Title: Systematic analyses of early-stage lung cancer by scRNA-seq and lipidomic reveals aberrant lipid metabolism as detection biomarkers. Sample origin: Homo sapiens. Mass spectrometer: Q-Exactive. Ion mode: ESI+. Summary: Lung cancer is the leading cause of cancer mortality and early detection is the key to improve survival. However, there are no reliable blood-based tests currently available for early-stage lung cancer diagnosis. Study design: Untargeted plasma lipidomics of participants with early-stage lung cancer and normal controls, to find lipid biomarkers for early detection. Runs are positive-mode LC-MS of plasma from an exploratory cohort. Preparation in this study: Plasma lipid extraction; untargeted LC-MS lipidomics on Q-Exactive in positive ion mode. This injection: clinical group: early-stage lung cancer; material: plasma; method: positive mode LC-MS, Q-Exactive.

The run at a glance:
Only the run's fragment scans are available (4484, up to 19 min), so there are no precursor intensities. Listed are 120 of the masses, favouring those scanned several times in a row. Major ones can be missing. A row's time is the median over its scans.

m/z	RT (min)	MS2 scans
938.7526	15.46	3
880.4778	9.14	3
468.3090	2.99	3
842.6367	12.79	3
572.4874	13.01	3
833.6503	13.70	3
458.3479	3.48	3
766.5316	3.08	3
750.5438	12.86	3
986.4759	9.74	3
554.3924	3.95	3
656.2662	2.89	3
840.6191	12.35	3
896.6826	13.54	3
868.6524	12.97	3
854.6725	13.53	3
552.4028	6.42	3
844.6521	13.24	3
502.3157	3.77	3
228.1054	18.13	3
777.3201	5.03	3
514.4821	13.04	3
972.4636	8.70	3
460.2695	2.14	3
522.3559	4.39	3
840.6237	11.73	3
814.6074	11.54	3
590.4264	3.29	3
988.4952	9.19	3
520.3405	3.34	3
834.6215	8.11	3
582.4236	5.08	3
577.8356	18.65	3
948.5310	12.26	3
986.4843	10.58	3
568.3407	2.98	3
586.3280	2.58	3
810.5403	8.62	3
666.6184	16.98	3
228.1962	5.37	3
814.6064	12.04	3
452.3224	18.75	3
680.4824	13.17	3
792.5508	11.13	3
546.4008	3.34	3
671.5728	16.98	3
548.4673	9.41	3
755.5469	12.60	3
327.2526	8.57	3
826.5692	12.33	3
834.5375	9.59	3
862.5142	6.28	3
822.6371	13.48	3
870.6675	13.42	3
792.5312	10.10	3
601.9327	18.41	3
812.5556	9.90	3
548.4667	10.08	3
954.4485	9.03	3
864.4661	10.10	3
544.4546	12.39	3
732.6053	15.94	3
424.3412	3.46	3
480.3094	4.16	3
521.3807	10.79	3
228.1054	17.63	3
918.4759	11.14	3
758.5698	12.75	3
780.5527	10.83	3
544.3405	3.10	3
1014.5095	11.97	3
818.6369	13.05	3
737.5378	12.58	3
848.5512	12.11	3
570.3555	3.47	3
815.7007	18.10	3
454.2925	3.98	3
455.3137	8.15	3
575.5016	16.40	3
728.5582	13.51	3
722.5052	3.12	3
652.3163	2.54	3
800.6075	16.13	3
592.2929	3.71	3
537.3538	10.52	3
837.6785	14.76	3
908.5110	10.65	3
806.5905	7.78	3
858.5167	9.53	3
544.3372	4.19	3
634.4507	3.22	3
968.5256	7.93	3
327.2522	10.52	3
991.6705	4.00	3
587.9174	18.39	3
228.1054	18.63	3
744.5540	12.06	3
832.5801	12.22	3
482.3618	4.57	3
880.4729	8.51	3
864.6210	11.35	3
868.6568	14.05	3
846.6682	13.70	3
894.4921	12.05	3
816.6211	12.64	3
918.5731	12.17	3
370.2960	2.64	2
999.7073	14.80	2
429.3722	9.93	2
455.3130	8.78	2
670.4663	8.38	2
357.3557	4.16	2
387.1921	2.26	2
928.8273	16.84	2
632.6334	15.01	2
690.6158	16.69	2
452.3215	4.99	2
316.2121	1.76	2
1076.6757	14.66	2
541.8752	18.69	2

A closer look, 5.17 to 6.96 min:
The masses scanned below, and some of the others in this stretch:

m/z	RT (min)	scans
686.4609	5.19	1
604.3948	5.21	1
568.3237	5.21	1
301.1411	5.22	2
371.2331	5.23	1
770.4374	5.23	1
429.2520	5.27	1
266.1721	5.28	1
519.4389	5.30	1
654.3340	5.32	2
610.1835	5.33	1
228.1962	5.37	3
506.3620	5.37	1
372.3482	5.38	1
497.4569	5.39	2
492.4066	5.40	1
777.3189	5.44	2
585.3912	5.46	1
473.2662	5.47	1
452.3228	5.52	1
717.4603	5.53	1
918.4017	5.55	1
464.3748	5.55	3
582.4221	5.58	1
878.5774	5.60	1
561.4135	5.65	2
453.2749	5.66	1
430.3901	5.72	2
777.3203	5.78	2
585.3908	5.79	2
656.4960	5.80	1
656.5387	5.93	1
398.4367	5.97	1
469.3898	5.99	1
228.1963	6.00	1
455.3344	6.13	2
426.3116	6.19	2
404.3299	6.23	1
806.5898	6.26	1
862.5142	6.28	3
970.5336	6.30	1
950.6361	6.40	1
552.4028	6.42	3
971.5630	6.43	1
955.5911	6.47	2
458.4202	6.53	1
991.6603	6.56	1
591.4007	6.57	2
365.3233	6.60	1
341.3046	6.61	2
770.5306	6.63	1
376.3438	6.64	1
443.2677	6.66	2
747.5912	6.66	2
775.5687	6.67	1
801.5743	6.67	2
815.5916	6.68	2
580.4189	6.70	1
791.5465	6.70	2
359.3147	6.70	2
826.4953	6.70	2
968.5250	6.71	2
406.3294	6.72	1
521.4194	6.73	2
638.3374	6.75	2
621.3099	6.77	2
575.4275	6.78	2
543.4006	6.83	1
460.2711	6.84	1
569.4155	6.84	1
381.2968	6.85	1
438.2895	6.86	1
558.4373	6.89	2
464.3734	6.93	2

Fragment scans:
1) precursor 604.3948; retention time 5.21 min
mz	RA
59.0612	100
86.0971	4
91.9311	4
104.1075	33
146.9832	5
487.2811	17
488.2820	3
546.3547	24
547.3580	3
Tentative composition C29H60NNaO8P+. Much of the strong signal is not assigned to this ion.

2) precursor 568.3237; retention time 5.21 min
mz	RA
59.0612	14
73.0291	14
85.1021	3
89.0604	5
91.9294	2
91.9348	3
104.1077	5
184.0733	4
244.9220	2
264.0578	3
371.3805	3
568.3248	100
Small ions: 104.1077 C5H14NO+, 89.0604 C4H9O2+, 85.1021 C6H13+, 73.0291 C3H5O2+, 59.0612 C2H7N2+.

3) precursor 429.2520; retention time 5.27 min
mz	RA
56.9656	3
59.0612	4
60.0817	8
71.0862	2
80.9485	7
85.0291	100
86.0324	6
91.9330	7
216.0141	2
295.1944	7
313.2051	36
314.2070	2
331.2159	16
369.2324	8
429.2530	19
Tentative formulas, best first: C28H33N2O2+ 0.10. Small ions: 85.0291 C4H5O2+, 60.0817 C3H10N+.

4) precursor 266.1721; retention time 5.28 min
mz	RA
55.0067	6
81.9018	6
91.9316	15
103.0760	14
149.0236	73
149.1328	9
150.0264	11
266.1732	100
Composition C13H25NNaO3+; not identified further. Another ion of the same compound would help confirm this.

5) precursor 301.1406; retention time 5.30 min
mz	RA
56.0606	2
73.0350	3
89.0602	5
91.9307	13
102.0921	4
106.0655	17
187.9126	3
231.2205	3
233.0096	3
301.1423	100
Small ions: 106.0655 C7H8N+, 89.0602 C4H9O2+.

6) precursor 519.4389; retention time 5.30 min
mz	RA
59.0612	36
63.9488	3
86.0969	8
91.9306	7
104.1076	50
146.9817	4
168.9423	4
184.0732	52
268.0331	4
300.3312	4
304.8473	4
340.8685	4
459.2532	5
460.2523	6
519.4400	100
Small ions: 104.1076 C5H14NO+, 86.0969 C5H12N+, 59.0612 C2H7N2+.

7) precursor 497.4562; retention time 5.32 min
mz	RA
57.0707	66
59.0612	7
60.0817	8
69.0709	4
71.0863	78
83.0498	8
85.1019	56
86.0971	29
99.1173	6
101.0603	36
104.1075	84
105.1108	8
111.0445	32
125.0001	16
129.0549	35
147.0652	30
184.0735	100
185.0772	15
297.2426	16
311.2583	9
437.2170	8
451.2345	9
Small ions: 104.1075 C5H14NO+, 99.1173 C7H15+, 86.0971 C5H12N+, 85.1019 C6H13+, 71.0863 C5H11+, 60.0817 C3H10N+, 59.0612 C2H7N2+, 57.0707 C4H9+.

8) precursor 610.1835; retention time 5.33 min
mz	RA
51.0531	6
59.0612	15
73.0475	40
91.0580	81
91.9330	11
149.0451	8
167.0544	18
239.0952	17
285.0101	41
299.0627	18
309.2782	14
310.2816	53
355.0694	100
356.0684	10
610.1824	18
Likely siloxane background ion. Estimated probability 0.95.

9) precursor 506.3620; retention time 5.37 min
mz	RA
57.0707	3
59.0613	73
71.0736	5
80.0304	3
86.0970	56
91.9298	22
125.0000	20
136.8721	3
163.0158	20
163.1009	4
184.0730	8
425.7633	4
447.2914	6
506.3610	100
Tentative composition C26H53NO6P+. Estimated probability 0.81. Likely class: Glycerophospholipids. A better scan would help confirm this.
Fragment ions: 57.0707 C4H9+; 86.0970 C5H12N+; 125.0000 C2H6O4P+; 163.0158 C5H8O4P+; 184.0730 C5H15NO4P+; 447.2914 C23H44O6P+; 506.3610 C26H53NO6P+ (precursor)

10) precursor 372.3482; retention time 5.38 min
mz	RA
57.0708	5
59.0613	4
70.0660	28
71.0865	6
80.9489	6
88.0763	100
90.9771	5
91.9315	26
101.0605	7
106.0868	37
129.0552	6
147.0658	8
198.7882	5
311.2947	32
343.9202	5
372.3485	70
Tentative composition C22H46NO3+. Estimated probability 0.80.
Fragment ions: 57.0708 C4H9+; 70.0660 C4H8N+; 71.0865 C5H11+; 88.0763 C4H10NO+; 101.0605 C5H9O2+; 106.0868 C4H12NO2+; 129.0552 C6H9O3+; 311.2947 C20H39O2+; 372.3485 C22H46NO3+ (precursor)
Ranked candidates for C22H45NO3 [M+H]+: N,N-bis(2-hydroxyethyl)octadecanamide, CCCCCCCCCCCCCCCCCC(=O)N(CCO)CCO (0.14); 2-(2-hydroxyethylamino)ethyl octadecanoate, CCCCCCCCCCCCCCCCCC(=O)OCCNCCO (0.04); not listed (0.82)

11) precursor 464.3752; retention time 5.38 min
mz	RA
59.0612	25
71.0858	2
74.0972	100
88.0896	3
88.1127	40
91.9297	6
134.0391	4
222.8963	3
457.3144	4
Tentative composition C28H50NO4+. A better scan would help confirm this. Estimated probability 0.76.
Fragment ions: 74.0972 C4H12N+; 88.1127 C5H14N+

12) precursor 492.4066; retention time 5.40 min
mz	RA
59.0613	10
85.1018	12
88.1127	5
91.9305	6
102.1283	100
Tentative composition C30H54NO4+. Estimated probability 0.81.
Fragment ions: 85.1018 C6H13+

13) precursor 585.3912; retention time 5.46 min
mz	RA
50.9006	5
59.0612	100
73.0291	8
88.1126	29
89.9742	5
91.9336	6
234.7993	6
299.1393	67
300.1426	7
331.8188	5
Small ions: 88.1126 C5H14N+, 73.0291 C3H5O2+, 59.0612 C2H7N2+.

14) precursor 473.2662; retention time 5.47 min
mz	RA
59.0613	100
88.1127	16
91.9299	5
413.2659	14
Tentative formulas, best first: C23H41N2O6S+ 0.08. Small ions: 88.1127 C5H14N+, 59.0613 C2H7N2+.

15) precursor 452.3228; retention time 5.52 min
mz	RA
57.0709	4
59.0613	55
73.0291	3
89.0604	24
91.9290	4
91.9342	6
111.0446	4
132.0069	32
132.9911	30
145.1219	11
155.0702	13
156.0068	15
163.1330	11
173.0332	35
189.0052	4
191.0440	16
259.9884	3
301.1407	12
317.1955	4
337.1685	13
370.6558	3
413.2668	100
Composition C22H46NO8+; not identified further. A better scan would help confirm this. Much of the strong signal is not assigned to this ion.

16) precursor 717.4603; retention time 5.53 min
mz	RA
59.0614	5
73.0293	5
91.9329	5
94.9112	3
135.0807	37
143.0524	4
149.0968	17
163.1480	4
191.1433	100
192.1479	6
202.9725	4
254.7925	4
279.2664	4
Likely Antioxidant TH-1790, Cc1cc(C(C)(C)C)c(O)c(C)c1Cn1c(=O)n(Cc2c(C)cc(C(C)(C)C)c(O)c2C)c(=O)n(Cc2c(C)cc(C(C)(C)C)c(O)c2C)c1=O (C42H57N3O6, [M+NH4]+). Estimated probability 0.80.
Fragment ions: 59.0614 C2H7N2+; 73.0293 C3H5O2+; 135.0807 C9H11O+; 149.0968 C10H13O+; 163.1480 C12H19+; 191.1433 C13H19O+
Ranked candidates for C42H57N3O6 [M+NH4]+: Antioxidant TH-1790, Cc1cc(C(C)(C)C)c(O)c(C)c1Cn1c(=O)n(Cc2c(C)cc(C(C)(C)C)c(O)c2C)c(=O)n(Cc2c(C)cc(C(C)(C)C)c(O)c2C)c1=O (0.80); not listed (0.20)

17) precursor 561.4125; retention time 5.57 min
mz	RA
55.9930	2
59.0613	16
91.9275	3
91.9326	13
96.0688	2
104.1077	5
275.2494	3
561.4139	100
Small ions: 104.1077 C5H14NO+, 59.0613 C2H7N2+.

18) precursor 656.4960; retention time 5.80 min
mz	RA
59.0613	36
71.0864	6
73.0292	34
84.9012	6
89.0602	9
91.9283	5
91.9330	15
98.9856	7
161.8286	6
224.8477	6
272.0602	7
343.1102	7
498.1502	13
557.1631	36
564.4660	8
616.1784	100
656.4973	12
Small ions: 89.0602 C4H9O2+, 73.0292 C3H5O2+, 71.0864 C5H11+, 59.0613 C2H7N2+.

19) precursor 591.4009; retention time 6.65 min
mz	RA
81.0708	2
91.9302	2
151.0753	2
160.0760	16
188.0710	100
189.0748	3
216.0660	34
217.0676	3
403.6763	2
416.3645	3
Tentative formulas, best first: C33H55N2O7+ 0.14.

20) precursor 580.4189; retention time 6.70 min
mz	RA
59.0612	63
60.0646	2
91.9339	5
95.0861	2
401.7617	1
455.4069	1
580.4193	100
Composition C31H59NNaO7+; not identified further. Another ion of the same compound would help confirm this.

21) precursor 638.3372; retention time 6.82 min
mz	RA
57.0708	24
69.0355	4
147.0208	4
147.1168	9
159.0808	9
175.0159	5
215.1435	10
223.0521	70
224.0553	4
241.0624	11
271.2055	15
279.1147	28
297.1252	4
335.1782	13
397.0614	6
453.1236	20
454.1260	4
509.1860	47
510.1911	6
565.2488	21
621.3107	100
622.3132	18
[M+NH4]+ of C33H50O7P2; best candidate, uncertain: CC(C)(C)c1ccc(OP2OCC3(CO2)COP(=O)(Oc2ccc(C(C)(C)C)cc2C(C)(C)C)OC3)c(C(C)(C)C)c1. Estimated probability 0.55.
Fragment ions: 57.0708 C4H9+; 147.1168 C11H15+; 159.0808 C11H11O+; 175.0159 C6H8O4P+; 215.1435 C15H19O+; 241.0624 C11H14O4P+; 271.2055 C19H27O+; 297.1252 C15H22O4P+; 397.0614 C17H19O7P2+; 453.1236 C21H27O7P2+; 509.1860 C25H35O7P2+; 565.2488 C29H43O7P2+; 621.3107 C33H51O7P2+
Ranked candidates for C33H50O7P2 [M+NH4]+: CC(C)(C)c1ccc(OP2OCC3(CO2)COP(=O)(Oc2ccc(C(C)(C)C)cc2C(C)(C)C)OC3)c(C(C)(C)C)c1 (0.55); not listed (0.45)

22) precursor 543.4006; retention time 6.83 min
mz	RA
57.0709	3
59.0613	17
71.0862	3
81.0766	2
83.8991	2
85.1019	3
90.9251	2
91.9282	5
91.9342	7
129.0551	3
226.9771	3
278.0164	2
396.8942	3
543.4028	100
Tentative composition C32H56NaO5+. Another ion of the same compound would help confirm this.

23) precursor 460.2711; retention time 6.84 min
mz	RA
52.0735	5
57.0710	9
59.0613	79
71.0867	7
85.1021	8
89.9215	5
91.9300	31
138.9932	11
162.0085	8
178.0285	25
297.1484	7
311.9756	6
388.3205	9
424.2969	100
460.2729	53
Precursor loses HCl to 424.2969. Small ions: 85.1021 C6H13+, 71.0867 C5H11+, 59.0613 C2H7N2+, 57.0710 C4H9+.

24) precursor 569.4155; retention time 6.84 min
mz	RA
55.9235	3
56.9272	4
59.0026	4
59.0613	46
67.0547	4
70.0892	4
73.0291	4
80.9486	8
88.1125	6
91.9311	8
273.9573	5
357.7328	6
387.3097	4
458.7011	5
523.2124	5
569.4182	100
Tentative formulas, best first: C31H57N2O7+ 0.08. Small ions: 88.1125 C5H14N+, 73.0291 C3H5O2+, 67.0547 C5H7+, 59.0613 C2H7N2+.

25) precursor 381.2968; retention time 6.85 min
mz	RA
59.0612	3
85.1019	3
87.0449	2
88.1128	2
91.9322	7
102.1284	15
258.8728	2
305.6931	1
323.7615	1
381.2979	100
Composition C21H42NaO4+; not identified further. Another ion of the same compound would help confirm this.

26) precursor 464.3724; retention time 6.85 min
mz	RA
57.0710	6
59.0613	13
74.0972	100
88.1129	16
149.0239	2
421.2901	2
Tentative composition C28H50NO4+. A better scan would help confirm this. Estimated probability 0.83.
Fragment ions: 57.0710 C4H9+; 74.0972 C4H12N+; 88.1129 C5H14N+

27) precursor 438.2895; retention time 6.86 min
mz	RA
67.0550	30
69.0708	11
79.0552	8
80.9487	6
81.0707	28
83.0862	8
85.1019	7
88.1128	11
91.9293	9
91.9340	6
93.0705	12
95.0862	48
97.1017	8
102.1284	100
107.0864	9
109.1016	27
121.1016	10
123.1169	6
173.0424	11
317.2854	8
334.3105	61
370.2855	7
Small ions: 121.1016 C9H13+, 109.1016 C8H13+, 107.0864 C8H11+, 102.1284 C6H16N+, 97.1017 C7H13+, 95.0862 C7H11+, 93.0705 C7H9+, 88.1128 C5H14N+, 85.1019 C6H13+, 83.0862 C6H11+, 81.0707 C6H9+, 79.0552 C6H7+, 69.0708 C5H9+, 67.0550 C5H7+.

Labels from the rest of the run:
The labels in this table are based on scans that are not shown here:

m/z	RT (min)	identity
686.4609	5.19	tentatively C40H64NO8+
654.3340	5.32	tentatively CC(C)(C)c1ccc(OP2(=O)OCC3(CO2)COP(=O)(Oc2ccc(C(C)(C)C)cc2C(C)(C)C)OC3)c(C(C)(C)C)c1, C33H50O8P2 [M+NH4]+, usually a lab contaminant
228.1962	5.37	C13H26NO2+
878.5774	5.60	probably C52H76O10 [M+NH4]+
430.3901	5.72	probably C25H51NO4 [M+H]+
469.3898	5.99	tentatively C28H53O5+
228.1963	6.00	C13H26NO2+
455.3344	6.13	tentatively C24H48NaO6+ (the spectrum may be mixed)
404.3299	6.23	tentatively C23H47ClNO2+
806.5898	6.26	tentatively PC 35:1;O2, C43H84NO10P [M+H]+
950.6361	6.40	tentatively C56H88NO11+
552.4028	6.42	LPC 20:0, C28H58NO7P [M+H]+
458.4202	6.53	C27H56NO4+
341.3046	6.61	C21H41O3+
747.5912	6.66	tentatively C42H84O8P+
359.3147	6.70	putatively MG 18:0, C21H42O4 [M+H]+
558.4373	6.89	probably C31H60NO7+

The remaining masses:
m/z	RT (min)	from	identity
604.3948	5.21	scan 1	tentatively C29H60NNaO8P+ (the spectrum may be mixed)
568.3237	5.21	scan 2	no label
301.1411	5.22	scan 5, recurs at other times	no label (perhaps background, or a peak's tail)
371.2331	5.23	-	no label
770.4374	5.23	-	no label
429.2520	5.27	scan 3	no label
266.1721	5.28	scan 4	probably C13H25NNaO3+
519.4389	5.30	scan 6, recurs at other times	no label (perhaps background, or a peak's tail)
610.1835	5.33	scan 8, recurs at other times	probably a siloxane background ion (perhaps background, or a peak's tail)
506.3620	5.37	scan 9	tentatively C26H53NO6P+
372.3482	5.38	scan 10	tentatively C22H46NO3+
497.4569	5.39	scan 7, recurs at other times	no label (perhaps background, or a peak's tail)
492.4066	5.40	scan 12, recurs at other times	tentatively C30H54NO4+ (perhaps background, or a peak's tail)
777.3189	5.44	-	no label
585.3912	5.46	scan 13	no label
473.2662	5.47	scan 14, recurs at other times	no label (perhaps background, or a peak's tail)
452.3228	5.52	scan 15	probably C22H46NO8+ (the spectrum may be mixed)
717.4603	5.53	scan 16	likely Antioxidant TH-1790, C42H57N3O6 [M+NH4]+, usually a lab contaminant
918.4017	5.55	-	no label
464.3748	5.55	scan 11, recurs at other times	tentatively C28H50NO4+ (perhaps background, or a peak's tail)
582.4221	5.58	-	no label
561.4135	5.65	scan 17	no label
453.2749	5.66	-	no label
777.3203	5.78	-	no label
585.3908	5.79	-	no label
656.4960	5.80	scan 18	no label
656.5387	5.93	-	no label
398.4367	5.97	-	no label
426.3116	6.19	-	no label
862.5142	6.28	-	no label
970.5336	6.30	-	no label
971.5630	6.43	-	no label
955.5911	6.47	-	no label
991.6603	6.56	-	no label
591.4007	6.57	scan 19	no label
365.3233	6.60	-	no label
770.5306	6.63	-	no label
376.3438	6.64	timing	probably [M+NH4]+ of the molecule that gives 359.3147 (putatively MG 18:0)
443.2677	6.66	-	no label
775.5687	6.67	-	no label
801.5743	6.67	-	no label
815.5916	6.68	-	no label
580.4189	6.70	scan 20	probably C31H59NNaO7+
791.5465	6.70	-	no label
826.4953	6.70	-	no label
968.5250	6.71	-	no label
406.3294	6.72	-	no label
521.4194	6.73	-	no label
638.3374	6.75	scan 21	tentatively CC(C)(C)c1ccc(OP2OCC3(CO2)COP(=O)(Oc2ccc(C(C)(C)C)cc2C(C)(C)C)OC3)c(C(C)(C)C)c1, C33H50O7P2 [M+NH4]+, usually a lab contaminant
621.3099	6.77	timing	probably [M+H]+ of the molecule that gives 638.3374 (C33H50O7P2), usually a lab contaminant
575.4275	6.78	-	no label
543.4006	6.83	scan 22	tentatively C32H56NaO5+
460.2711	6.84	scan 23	no label
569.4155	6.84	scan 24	no label
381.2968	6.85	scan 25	probably C21H42NaO4+
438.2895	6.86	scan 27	no label
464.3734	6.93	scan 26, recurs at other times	tentatively C28H50NO4+ (perhaps background, or a peak's tail)

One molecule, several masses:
- At 6.70 min, 2 masses probably come from one molecule, putatively MG 18:0 (C21H42O4): 359.3147 [M+H]+ and 376.3438 [M+NH4]+.
- At 6.75 min, 2 masses probably come from one molecule, tentatively CC(C)(C)c1ccc(OP2OCC3(CO2)COP(=O)(Oc2ccc(C(C)(C)C)cc2C(C)(C)C)OC3)c(C(C)(C)C)c1 (C33H50O7P2), usually a lab contaminant: 638.3374 [M+NH4]+ and 621.3099 [M+H]+.